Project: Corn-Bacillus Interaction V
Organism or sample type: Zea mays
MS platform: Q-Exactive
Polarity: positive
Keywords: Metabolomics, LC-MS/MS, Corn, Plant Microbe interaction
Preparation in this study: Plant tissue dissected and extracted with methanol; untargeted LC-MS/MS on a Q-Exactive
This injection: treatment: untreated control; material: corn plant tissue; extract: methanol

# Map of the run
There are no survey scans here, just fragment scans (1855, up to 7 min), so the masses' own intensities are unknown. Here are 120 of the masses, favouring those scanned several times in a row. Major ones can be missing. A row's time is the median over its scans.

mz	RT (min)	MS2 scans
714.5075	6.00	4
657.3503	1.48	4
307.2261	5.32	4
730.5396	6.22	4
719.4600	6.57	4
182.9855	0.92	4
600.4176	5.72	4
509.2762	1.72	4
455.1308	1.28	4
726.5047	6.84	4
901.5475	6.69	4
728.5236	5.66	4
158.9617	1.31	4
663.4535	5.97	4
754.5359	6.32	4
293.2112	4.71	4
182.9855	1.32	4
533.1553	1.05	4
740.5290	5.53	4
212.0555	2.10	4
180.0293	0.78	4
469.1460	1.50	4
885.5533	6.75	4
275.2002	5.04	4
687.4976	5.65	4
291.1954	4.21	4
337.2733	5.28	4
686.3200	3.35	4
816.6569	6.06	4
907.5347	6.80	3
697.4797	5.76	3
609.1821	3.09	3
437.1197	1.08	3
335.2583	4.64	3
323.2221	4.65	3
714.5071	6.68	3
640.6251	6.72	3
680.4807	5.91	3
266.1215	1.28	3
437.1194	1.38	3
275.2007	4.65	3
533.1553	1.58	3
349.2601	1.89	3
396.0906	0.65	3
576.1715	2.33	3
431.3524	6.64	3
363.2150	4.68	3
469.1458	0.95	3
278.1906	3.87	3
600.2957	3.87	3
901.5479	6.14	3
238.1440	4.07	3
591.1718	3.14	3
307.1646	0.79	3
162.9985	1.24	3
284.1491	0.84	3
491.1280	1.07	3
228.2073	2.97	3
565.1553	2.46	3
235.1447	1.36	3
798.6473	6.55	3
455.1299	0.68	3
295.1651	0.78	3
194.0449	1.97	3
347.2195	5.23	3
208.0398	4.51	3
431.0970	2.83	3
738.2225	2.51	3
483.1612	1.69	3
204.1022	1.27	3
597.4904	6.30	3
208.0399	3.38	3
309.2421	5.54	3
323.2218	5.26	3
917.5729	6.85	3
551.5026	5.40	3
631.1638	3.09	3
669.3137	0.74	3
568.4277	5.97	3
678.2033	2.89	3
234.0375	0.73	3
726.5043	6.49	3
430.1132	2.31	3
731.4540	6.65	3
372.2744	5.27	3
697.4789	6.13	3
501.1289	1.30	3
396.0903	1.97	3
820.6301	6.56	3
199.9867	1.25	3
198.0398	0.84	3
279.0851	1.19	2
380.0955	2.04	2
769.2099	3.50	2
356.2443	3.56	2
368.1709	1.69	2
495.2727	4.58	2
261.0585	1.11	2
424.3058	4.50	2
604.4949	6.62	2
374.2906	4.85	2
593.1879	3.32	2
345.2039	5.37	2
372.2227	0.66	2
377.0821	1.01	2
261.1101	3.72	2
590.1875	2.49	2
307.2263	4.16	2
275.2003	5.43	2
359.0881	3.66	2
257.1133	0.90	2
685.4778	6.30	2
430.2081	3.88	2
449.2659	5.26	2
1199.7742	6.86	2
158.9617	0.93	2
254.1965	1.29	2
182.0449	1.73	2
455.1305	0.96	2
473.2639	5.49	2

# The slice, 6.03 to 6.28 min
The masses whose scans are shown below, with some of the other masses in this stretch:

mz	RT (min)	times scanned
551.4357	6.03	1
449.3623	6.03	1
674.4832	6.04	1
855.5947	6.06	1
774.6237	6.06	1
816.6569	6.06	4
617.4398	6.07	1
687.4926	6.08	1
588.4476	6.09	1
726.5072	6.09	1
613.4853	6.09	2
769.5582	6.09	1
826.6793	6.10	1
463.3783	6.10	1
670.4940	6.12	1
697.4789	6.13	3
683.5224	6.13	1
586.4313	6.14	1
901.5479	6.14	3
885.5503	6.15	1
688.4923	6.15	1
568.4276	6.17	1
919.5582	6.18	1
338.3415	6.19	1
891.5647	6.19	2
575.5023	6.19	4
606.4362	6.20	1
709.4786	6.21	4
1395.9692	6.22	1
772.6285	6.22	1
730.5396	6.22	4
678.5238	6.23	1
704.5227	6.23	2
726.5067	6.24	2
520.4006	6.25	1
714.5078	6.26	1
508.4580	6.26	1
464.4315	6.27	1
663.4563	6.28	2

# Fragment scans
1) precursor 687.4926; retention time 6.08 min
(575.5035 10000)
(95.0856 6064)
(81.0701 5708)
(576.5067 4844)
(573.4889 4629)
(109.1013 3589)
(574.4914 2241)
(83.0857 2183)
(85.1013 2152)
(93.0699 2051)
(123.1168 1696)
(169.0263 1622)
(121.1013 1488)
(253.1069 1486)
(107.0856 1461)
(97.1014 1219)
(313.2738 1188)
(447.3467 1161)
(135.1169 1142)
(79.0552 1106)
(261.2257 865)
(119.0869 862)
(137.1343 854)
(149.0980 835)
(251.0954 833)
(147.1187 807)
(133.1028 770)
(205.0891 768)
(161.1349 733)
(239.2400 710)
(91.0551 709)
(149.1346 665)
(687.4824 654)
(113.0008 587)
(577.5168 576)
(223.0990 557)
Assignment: Likely formula C38H71O8P ([M+H]+, ion C38H72O8P+). (p = 0.95). Likely class: Glycerophospholipids.
Fragment ions:
  79.0552 C6H7+
  81.0701 C6H9+
  83.0857 C6H11+
  85.1013 C6H13+
  91.0551 C7H7+
  93.0699 C7H9+
  95.0856 C7H11+
  97.1014 C7H13+
  107.0856 C8H11+
  109.1013 C8H13+
  113.0008 CH6O4P+
  121.1013 C9H13+
  123.1168 C9H15+
  135.1169 C10H15+
  169.0263 C4H10O5P+
  253.1069 C13H17O5+
  313.2738 C19H37O3+
  447.3467 C28H47O4+
  573.4889 C37H65O4+
  575.5035 C37H67O4+
  577.5168 C37H69O4+

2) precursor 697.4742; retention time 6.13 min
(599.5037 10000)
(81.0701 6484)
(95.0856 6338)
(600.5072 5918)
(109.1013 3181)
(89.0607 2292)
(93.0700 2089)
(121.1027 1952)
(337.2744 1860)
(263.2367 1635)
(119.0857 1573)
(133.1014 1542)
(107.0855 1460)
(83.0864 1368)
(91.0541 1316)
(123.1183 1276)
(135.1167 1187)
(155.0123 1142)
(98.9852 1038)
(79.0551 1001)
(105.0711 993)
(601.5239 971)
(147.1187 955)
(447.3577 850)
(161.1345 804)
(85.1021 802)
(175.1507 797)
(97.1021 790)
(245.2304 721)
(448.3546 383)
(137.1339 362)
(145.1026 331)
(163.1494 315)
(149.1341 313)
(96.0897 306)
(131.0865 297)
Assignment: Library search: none. Formula: undetermined. Fragments with one fitting formula: 135.1167 C10H15+, 133.1014 C10H13+, 119.0857 C9H11+, 109.1013 C8H13+, 107.0855 C8H11+, 95.0856 C7H11+, 93.0700 C7H9+, 91.0541 C7H7+, 81.0701 C6H9+.

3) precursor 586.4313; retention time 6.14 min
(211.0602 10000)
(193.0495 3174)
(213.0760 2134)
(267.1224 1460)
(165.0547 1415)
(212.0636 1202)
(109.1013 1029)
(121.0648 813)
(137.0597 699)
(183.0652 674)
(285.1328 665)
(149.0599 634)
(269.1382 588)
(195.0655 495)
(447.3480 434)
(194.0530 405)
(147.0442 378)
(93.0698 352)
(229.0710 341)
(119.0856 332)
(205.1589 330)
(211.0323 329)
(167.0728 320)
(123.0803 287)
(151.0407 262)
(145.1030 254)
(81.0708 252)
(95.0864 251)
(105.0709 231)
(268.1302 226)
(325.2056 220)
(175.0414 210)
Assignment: Best ion formula, uncertain: C32H60NO8+. (p = 0.62).
Fragment ions:
  109.1013 C8H13+
  121.0648 C8H9O+
  137.0597 C8H9O2+
  149.0599 C9H9O2+
  165.0547 C9H9O3+
  183.0652 C9H11O4+
  193.0495 C10H9O4+
  195.0655 C10H11O4+
  211.0602 C10H11O5+
  213.0760 C10H13O5+
  267.1224 C14H19O5+
  269.1382 C14H21O5+
  285.1328 C14H21O6+

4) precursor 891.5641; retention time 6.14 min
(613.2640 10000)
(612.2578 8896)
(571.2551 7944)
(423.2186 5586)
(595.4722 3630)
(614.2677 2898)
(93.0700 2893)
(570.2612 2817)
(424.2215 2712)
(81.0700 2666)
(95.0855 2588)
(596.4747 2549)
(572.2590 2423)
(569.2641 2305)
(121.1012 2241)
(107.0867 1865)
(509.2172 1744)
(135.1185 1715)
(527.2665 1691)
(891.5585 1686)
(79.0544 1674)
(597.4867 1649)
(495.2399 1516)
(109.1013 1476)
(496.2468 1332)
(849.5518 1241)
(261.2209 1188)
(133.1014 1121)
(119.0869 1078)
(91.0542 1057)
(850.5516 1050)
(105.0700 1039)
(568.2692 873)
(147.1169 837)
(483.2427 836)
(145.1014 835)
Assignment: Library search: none. Formula: undetermined. Neutral losses: C2H2O to 849.5518. Fragments with one fitting formula: 147.1169 C11H15+, 145.1014 C11H13+, 133.1014 C10H13+, 121.1012 C9H13+, 109.1013 C8H13+, 105.0700 C8H9+, 95.0855 C7H11+, 93.0700 C7H9+, 91.0542 C7H7+, 81.0700 C6H9+, 79.0544 C6H7+.

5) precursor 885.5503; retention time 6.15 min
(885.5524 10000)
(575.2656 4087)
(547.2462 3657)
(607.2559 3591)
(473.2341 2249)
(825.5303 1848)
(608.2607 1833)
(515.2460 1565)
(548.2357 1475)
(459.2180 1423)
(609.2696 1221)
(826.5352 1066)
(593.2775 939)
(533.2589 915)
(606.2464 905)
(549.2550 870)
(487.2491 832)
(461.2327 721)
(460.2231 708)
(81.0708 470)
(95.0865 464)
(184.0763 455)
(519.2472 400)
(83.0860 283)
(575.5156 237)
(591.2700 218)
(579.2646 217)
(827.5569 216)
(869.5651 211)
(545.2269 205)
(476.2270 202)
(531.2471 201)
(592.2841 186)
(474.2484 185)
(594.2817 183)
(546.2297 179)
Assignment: Likely formula C55H72N4O6 ([M+H]+, ion C55H73N4O6+). (p = 0.74). Likely class: Tetrapyrroles and derivatives. A better scan would help confirm this.
Fragment ions:
  81.0708 C6H9+
  83.0860 C6H11+
  95.0865 C7H11+
  184.0763 C12H10NO+
  519.2472 C30H35N2O6+
  531.2471 C31H35N2O6+
  546.2297 C35H32NO5+
  575.2656 C35H35N4O4+
  593.2775 C35H37N4O5+
  606.2464 C35H34N4O6+•
  607.2559 C35H35N4O6+
  608.2607 C35H36N4O6+•
  609.2696 C35H37N4O6+
  825.5303 C53H69N4O4+
  885.5524 C55H73N4O6+ precursor
Chance of each structure for C55H72N4O6 [M+H]+:
  Pheophytin-b, C=Cc1c(C)c2cc3nc(c4c5[nH]c(cc6nc(cc1[nH]2)C(C=O)=C6CC)c(C)c5C(=O)C4C(=O)OC)C(CCC(=O)OCC=C(C)CCCC(C)CCCC(C)CCCC(C)C)C3C, p=0.22
  C=CC1=C(C)c2cc3[nH]c(c4c5nc(cc6[nH]c(cc1n2)c(C=O)c6CC)C(C)=C5C(=O)C4C(=O)OC)C(CCC(=O)OCC=C(C)CCCC(C)CCCC(C)CCCC(C)C)C3C, p=0.07
  C=CC1=C(CO)c2cc3[nH]c(cc4nc(c5c6[nH]c(cc1n2)c(C)c6C(O)=C5C(=O)OC)C(CCC(=O)OCC=C(C)CCCC(C)CCCC(C)CCCC(C)C)C4C)c(C)c3C=C, p=0.03
  CCC1=C(C)c2cc3[nH]c(cc4nc(c5c6[nH]c(cc1n2)c(C)c6C(=O)C=5C(=O)OC)C(CCC(=O)OCC=C(C)CCCC(C)CCCC(C)CCCC(C)C)=C4C)c(C)c3=C(C)O, p=0.03
  CCC1=C(C)c2cc3[nH]c(cc4nc(c5c6[nH]c(cc1n2)c(C)c6C(O)=C5C(=O)OC)C(CCC(=O)OCC=C(C)CCCC(C)CCCC(C)CCCC(C)C)=C4C)c(C)c3C(C)=O, p=0.03
  not listed, p=0.62

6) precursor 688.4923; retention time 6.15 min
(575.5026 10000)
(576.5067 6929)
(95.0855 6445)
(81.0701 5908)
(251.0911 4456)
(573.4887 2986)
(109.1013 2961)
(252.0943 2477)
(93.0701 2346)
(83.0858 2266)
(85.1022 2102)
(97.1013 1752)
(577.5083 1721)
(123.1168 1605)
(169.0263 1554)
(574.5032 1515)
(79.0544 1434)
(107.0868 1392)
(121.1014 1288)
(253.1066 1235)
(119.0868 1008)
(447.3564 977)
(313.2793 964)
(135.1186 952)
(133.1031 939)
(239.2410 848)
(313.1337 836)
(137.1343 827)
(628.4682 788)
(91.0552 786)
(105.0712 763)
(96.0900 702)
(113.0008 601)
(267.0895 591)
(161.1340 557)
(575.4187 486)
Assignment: The ion is C37H71NO8P+. (p = 0.95). Likely class: Glycerophospholipids.
Fragment ions:
  79.0544 C6H7+
  81.0701 C6H9+
  83.0858 C6H11+
  91.0552 C7H7+
  93.0701 C7H9+
  95.0855 C7H11+
  97.1013 C7H13+
  109.1013 C8H13+
  113.0008 CH6O4P+
  121.1014 C9H13+
  123.1168 C9H15+
  169.0263 C4H10O5P+
  251.0911 C13H15O5+
  253.1066 C13H17O5+
  628.4682 C35H67NO6P+

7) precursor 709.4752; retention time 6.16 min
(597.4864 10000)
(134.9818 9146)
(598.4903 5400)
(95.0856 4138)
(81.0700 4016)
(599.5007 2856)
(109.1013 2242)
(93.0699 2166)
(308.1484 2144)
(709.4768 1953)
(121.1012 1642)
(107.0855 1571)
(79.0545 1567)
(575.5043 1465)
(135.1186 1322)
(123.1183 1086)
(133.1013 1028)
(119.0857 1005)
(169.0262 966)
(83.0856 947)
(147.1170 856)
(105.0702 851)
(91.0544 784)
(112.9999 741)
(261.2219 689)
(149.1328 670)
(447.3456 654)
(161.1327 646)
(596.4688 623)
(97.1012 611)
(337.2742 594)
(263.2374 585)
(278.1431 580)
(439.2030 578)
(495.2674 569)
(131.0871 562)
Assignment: The ion is C38H71NaO8P+. (p = 0.92). Likely class: Glycerophospholipids. A better scan would help confirm this.
Fragment ions:
  79.0545 C6H7+
  81.0700 C6H9+
  83.0856 C6H11+
  91.0544 C7H7+
  93.0699 C7H9+
  95.0856 C7H11+
  97.1012 C7H13+
  105.0702 C8H9+
  107.0855 C8H11+
  109.1013 C8H13+
  119.0857 C9H11+
  121.1012 C9H13+
  133.1013 C10H13+
  134.9818 CH5NaO4P+
  147.1170 C11H15+
  149.1328 C11H17+
  161.1327 C12H17+
  261.2219 C18H29O+
  263.2374 C18H31O+
  337.2742 C21H37O3+
  575.5043 C37H67O4+
  599.5007 C37H68NaO4+
  709.4768 C38H71NaO8P+ precursor

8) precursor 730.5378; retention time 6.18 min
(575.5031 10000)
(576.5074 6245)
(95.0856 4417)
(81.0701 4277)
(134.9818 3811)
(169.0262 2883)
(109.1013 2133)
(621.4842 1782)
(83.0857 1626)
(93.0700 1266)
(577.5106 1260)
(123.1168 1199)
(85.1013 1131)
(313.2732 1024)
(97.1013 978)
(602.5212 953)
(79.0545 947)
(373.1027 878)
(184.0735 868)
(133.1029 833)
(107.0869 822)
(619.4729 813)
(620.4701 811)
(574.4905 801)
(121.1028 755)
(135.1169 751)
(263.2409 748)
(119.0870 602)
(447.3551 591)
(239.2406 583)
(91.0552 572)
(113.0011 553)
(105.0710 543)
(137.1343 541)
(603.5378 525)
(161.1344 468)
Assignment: The ion is C40H77NO8P+. (p = 0.92). Likely class: Glycerophospholipids. A better scan would help confirm this.
Fragment ions:
  79.0545 C6H7+
  81.0701 C6H9+
  83.0857 C6H11+
  85.1013 C6H13+
  91.0552 C7H7+
  93.0700 C7H9+
  95.0856 C7H11+
  97.1013 C7H13+
  109.1013 C8H13+
  123.1168 C9H15+
  135.1169 C10H15+
  169.0262 C4H10O5P+
  184.0735 C5H15NO4P+
  313.2732 C19H37O3+
  575.5031 C37H67O4+
  621.4842 C34H70O7P+

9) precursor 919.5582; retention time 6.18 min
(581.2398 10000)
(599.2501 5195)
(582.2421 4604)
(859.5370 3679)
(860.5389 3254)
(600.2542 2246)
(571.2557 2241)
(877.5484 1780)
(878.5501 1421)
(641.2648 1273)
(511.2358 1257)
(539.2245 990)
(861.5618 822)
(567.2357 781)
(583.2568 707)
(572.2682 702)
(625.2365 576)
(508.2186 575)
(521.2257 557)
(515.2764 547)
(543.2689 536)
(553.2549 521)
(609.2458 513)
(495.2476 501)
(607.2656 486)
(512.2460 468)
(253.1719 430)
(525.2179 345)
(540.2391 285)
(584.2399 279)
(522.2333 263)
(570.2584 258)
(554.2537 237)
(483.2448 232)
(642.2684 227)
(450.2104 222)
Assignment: Likely formula C55H74N4O8 ([M+H]+, ion C55H75N4O8+). A better scan would help confirm this. (p = 0.70).
Fragment ions:
  495.2476 C28H35N2O6+
  515.2764 C28H39N2O7+
  543.2689 C29H39N2O8+
  553.2549 C30H37N2O8+
  571.2557 C32H35N4O6+
  581.2398 C33H33N4O6+
  599.2501 C33H35N4O7+
  859.5370 C53H71N4O6+
  877.5484 C53H73N4O7+

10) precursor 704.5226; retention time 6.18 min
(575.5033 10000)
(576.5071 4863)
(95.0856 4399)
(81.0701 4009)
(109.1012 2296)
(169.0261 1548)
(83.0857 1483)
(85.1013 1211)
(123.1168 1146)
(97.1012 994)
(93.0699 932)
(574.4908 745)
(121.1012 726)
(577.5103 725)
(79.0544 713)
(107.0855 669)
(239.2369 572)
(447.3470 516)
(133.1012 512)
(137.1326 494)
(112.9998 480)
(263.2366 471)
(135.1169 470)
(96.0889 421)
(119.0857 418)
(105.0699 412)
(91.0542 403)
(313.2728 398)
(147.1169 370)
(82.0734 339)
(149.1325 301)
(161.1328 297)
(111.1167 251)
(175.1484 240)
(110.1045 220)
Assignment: Likely formula C38H71O8P ([M+NH4]+, ion C38H75NO8P+). (p = 0.97). Likely class: Glycerophospholipids.
Fragment ions:
  79.0544 C6H7+
  81.0701 C6H9+
  83.0857 C6H11+
  85.1013 C6H13+
  91.0542 C7H7+
  93.0699 C7H9+
  95.0856 C7H11+
  97.1012 C7H13+
  105.0699 C8H9+
  107.0855 C8H11+
  109.1012 C8H13+
  112.9998 CH6O4P+
  119.0857 C9H11+
  121.1012 C9H13+
  123.1168 C9H15+
  133.1012 C10H13+
  135.1169 C10H15+
  137.1326 C10H17+
  169.0261 C4H10O5P+
  239.2369 C16H31O+
  263.2366 C18H31O+
  575.5033 C37H67O4+

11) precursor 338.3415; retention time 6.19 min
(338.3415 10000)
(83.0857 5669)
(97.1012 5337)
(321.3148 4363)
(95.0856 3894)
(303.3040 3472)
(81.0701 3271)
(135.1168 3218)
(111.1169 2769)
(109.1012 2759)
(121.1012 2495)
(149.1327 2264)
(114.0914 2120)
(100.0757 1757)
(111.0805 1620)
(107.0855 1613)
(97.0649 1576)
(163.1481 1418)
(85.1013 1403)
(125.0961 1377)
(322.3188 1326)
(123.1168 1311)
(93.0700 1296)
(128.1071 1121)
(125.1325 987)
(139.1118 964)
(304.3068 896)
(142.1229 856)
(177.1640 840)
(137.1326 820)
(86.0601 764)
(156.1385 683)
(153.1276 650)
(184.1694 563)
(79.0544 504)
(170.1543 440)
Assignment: Likely formula C22H43NO ([M+H]+, ion C22H44NO+). (p = 0.97). Likely class: Fatty Acyls.
Fragment ions:
  79.0544 C6H7+
  81.0701 C6H9+
  83.0857 C6H11+
  85.1013 C6H13+
  86.0601 C4H8NO+
  93.0700 C7H9+
  95.0856 C7H11+
  97.0649 C6H9O+
  97.1012 C7H13+
  100.0757 C5H10NO+
  107.0855 C8H11+
  109.1012 C8H13+
  111.0805 C7H11O+
  111.1169 C8H15+
  114.0914 C6H12NO+
  121.1012 C9H13+
  123.1168 C9H15+
  125.0961 C8H13O+
  125.1325 C9H17+
  128.1071 C7H14NO+
  135.1168 C10H15+
  137.1326 C10H17+
  139.1118 C9H15O+
  142.1229 C8H16NO+
  149.1327 C11H17+
  153.1276 C10H17O+
  156.1385 C9H18NO+
  163.1481 C12H19+
  170.1543 C10H20NO+
  177.1640 C13H21+
  184.1694 C11H22NO+
  303.3040 C22H39+
  321.3148 C22H41O+
  338.3415 C22H44NO+ precursor

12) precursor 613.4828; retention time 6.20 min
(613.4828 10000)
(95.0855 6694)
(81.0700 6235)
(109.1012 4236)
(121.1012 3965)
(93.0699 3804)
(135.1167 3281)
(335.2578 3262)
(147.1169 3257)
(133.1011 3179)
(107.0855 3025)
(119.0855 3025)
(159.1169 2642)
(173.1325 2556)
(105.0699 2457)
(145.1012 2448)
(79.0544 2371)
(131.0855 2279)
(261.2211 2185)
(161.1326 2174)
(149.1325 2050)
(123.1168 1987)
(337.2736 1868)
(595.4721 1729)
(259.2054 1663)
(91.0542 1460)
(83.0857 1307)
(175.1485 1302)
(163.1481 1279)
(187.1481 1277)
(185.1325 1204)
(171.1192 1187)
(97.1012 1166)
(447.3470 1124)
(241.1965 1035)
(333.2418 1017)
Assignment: Likely formula C39H64O5 ([M+H]+, ion C39H65O5+). (p = 0.96). Likely class: Glycerolipids.
Fragment ions:
  79.0544 C6H7+
  81.0700 C6H9+
  83.0857 C6H11+
  91.0542 C7H7+
  93.0699 C7H9+
  95.0855 C7H11+
  97.1012 C7H13+
  105.0699 C8H9+
  107.0855 C8H11+
  109.1012 C8H13+
  119.0855 C9H11+
  121.1012 C9H13+
  123.1168 C9H15+
  131.0855 C10H11+
  133.1011 C10H13+
  135.1167 C10H15+
  145.1012 C11H13+
  147.1169 C11H15+
  149.1325 C11H17+
  159.1169 C12H15+
  161.1326 C12H17+
  163.1481 C12H19+
  173.1325 C13H17+
  175.1485 C13H19+
  185.1325 C14H17+
  187.1481 C14H19+
  259.2054 C18H27O+
  261.2211 C18H29O+
  333.2418 C21H33O3+
  335.2578 C21H35O3+
  337.2736 C21H37O3+
  447.3470 C28H47O4+
  595.4721 C39H63O4+
  613.4828 C39H65O5+ precursor

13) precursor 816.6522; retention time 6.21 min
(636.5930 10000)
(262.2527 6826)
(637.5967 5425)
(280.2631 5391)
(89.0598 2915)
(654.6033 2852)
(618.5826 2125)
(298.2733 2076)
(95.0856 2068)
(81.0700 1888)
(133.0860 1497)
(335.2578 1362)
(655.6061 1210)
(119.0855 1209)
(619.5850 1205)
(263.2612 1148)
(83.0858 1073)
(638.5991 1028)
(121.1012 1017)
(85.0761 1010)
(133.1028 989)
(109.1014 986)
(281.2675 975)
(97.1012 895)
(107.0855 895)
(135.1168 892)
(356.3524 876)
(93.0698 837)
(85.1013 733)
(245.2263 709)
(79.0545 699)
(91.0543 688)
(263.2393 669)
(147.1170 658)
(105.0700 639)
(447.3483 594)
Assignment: A weak lead: HexCer 40:1;O4, C46H89NO10, [M+H]+. (p = 0.65).
Fragment ions:
  79.0545 C6H7+
  81.0700 C6H9+
  83.0858 C6H11+
  85.1013 C6H13+
  91.0543 C7H7+
  93.0698 C7H9+
  95.0856 C7H11+
  97.1012 C7H13+
  105.0700 C8H9+
  107.0855 C8H11+
  109.1014 C8H13+
  119.0855 C9H11+
  121.1012 C9H13+
  135.1168 C10H15+
  147.1170 C11H15+
  245.2263 C18H29+
  262.2527 C18H32N+
  280.2631 C18H34NO+
  298.2733 C18H36NO2+
  335.2578 C21H35O3+
  356.3524 C22H46NO2+
  447.3483 C28H47O4+
  618.5826 C40H76NO3+
  636.5930 C40H78NO4+
  654.6033 C40H80NO5+

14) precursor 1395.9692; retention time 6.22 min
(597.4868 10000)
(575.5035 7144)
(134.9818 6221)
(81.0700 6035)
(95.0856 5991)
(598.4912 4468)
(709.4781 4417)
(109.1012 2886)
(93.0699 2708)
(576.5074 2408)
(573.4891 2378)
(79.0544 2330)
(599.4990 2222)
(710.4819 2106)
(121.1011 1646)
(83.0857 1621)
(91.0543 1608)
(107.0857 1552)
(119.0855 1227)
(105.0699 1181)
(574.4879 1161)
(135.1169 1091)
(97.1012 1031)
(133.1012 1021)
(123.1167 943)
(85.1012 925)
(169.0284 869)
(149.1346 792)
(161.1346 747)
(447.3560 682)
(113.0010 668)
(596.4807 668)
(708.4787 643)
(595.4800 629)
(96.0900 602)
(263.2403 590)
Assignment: The ion is C76H142NaO16P2+. (p = 0.97). Likely class: Glycerophospholipids. Another ion of the same compound would help confirm this.
Fragment ions:
  79.0544 C6H7+
  81.0700 C6H9+
  83.0857 C6H11+
  85.1012 C6H13+
  91.0543 C7H7+
  93.0699 C7H9+
  95.0856 C7H11+
  97.1012 C7H13+
  105.0699 C8H9+
  107.0857 C8H11+
  109.1012 C8H13+
  119.0855 C9H11+
  121.1011 C9H13+
  123.1167 C9H15+
  133.1012 C10H13+
  134.9818 CH5NaO4P+
  135.1169 C10H15+

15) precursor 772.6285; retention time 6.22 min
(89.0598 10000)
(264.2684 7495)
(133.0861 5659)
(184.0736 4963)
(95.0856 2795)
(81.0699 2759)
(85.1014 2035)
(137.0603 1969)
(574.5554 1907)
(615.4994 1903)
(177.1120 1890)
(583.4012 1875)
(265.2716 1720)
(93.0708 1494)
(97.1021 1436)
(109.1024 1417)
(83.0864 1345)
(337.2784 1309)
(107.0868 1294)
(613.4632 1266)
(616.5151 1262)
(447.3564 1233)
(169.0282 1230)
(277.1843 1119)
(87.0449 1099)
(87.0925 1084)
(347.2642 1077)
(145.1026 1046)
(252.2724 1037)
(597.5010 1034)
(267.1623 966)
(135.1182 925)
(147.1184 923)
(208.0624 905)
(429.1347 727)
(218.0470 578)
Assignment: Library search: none. Formula: undetermined. Fragments with one fitting formula: 137.0603 C8H9O2+, 133.0861 C6H13O3+, 95.0856 C7H11+, 89.0598 C4H9O2+, 85.1014 C6H13+, 81.0699 C6H9+. Often a marker: 133.0861 (polyethylene glycol unit), 89.0598 (polyethylene glycol unit); isomers are possible.

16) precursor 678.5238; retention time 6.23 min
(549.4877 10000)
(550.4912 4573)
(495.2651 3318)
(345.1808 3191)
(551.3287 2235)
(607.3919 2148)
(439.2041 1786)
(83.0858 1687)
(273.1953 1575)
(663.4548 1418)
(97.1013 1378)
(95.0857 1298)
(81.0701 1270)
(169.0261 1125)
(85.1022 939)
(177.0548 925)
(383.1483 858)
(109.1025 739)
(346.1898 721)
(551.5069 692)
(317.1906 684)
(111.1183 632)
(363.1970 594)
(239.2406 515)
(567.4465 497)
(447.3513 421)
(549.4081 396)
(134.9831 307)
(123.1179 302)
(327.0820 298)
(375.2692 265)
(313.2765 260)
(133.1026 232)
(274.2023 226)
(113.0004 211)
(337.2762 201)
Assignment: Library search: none. Formula: undetermined. Fragments with one fitting formula: 97.1013 C7H13+, 95.0857 C7H11+, 83.0858 C6H11+, 81.0701 C6H9+.

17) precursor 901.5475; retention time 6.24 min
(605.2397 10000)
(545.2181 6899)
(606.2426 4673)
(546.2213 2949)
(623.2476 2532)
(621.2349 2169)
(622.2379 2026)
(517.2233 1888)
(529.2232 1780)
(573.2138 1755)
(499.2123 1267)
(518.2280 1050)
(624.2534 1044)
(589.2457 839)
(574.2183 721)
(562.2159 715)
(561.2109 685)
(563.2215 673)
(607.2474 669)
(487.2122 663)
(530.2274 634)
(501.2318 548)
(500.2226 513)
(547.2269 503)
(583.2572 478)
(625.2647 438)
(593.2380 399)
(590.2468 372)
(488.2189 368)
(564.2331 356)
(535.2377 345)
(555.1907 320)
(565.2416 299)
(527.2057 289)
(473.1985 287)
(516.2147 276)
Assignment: Likely formula C55H72N4O7 ([M+H]+, ion C55H73N4O7+). (p = 0.79). Likely class: Tetrapyrroles and derivatives.
Fragment ions:
  500.2226 C34H30NO3+
  518.2280 C29H32N3O6+
  545.2181 C33H29N4O4+
  573.2138 C34H29N4O5+
  589.2457 C35H33N4O5+
  605.2397 C35H33N4O6+
  621.2349 C35H33N4O7+
  623.2476 C35H35N4O7+
  625.2647 C35H37N4O7+

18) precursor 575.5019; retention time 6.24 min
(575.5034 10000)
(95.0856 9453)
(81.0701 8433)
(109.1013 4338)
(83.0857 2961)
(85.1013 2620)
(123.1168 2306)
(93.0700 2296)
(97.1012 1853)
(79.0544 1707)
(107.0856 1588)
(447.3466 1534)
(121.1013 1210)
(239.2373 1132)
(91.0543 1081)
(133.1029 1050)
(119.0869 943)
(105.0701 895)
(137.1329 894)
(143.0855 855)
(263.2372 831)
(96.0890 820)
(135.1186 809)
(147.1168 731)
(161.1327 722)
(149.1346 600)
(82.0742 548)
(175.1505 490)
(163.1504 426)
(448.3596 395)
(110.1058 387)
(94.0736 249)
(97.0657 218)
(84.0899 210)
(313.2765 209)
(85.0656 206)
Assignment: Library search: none. Formula candidates: C37H67O4+, score 0.45. Fragments with one fitting formula: 161.1327 C12H17+, 147.1168 C11H15+, 143.0855 C11H11+, 137.1329 C10H17+, 123.1168 C9H15+, 121.1013 C9H13+, 109.1013 C8H13+, 107.0856 C8H11+, 105.0701 C8H9+, 97.1012 C7H13+, 95.0856 C7H11+, 93.0700 C7H9+, 91.0543 C7H7+, 85.1013 C6H13+, 83.0857 C6H11+, 81.0701 C6H9+, 79.0544 C6H7+.

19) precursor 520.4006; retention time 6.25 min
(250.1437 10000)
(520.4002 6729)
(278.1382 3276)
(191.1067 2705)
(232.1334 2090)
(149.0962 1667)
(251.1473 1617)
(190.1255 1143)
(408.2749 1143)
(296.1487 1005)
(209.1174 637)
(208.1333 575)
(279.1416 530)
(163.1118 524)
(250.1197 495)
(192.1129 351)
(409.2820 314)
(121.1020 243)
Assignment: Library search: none. Formula candidates: C31H54NO5+, score 0.63. If C31H54NO5+: peaks explained: 408.2749 C23H38NO5+, 296.1487 C15H22NO5+, 278.1382 C15H20NO4+, 250.1437 C14H20NO3+, 232.1334 C14H18NO2+, 209.1174 C12H17O3+, 208.1333 C12H18NO2+, 191.1067 C12H15O2+, 163.1118 C11H15O+, 149.0962 C10H13O+.

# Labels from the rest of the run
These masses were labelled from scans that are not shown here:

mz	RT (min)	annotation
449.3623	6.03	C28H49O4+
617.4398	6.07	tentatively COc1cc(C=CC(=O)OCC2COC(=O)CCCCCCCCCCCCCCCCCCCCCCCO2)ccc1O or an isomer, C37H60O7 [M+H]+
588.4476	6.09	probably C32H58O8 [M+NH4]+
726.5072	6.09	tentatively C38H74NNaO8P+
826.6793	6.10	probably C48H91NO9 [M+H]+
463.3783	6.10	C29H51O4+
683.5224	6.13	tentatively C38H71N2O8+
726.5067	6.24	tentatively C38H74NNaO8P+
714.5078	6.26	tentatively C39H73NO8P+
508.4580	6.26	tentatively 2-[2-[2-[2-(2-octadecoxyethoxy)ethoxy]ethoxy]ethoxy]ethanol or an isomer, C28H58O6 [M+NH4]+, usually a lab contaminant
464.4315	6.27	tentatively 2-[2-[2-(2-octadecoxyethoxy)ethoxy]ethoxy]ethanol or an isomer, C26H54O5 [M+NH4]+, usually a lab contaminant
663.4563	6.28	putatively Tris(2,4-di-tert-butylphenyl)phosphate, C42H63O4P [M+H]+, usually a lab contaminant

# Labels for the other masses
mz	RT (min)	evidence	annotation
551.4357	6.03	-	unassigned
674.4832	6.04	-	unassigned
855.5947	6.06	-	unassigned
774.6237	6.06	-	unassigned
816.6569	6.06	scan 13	tentatively HexCer 40:1;O4, C46H89NO10 [M+H]+
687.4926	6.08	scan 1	probably C38H71O8P [M+H]+
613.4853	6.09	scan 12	probably C39H64O5 [M+H]+
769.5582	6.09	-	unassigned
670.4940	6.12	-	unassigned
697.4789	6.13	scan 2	unassigned
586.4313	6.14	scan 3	tentatively C32H60NO8+
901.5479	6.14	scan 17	probably C55H72N4O7 [M+H]+
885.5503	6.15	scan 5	probably C55H72N4O6 [M+H]+
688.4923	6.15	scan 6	C37H71NO8P+
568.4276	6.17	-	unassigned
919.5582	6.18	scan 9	probably C55H74N4O8 [M+H]+
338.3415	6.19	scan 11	probably C22H43NO [M+H]+
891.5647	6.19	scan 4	unassigned
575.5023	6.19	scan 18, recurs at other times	unassigned (perhaps background, or a peak's tail)
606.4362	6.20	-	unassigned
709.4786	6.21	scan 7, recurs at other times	probably C38H71NaO8P+ (perhaps background, or a peak's tail)
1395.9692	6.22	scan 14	probably C76H142NaO16P2+
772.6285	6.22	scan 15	unassigned
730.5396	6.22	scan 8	probably C40H77NO8P+
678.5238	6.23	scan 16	unassigned
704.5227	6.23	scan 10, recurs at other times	probably C38H71O8P [M+NH4]+ (perhaps background, or a peak's tail)
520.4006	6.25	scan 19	unassigned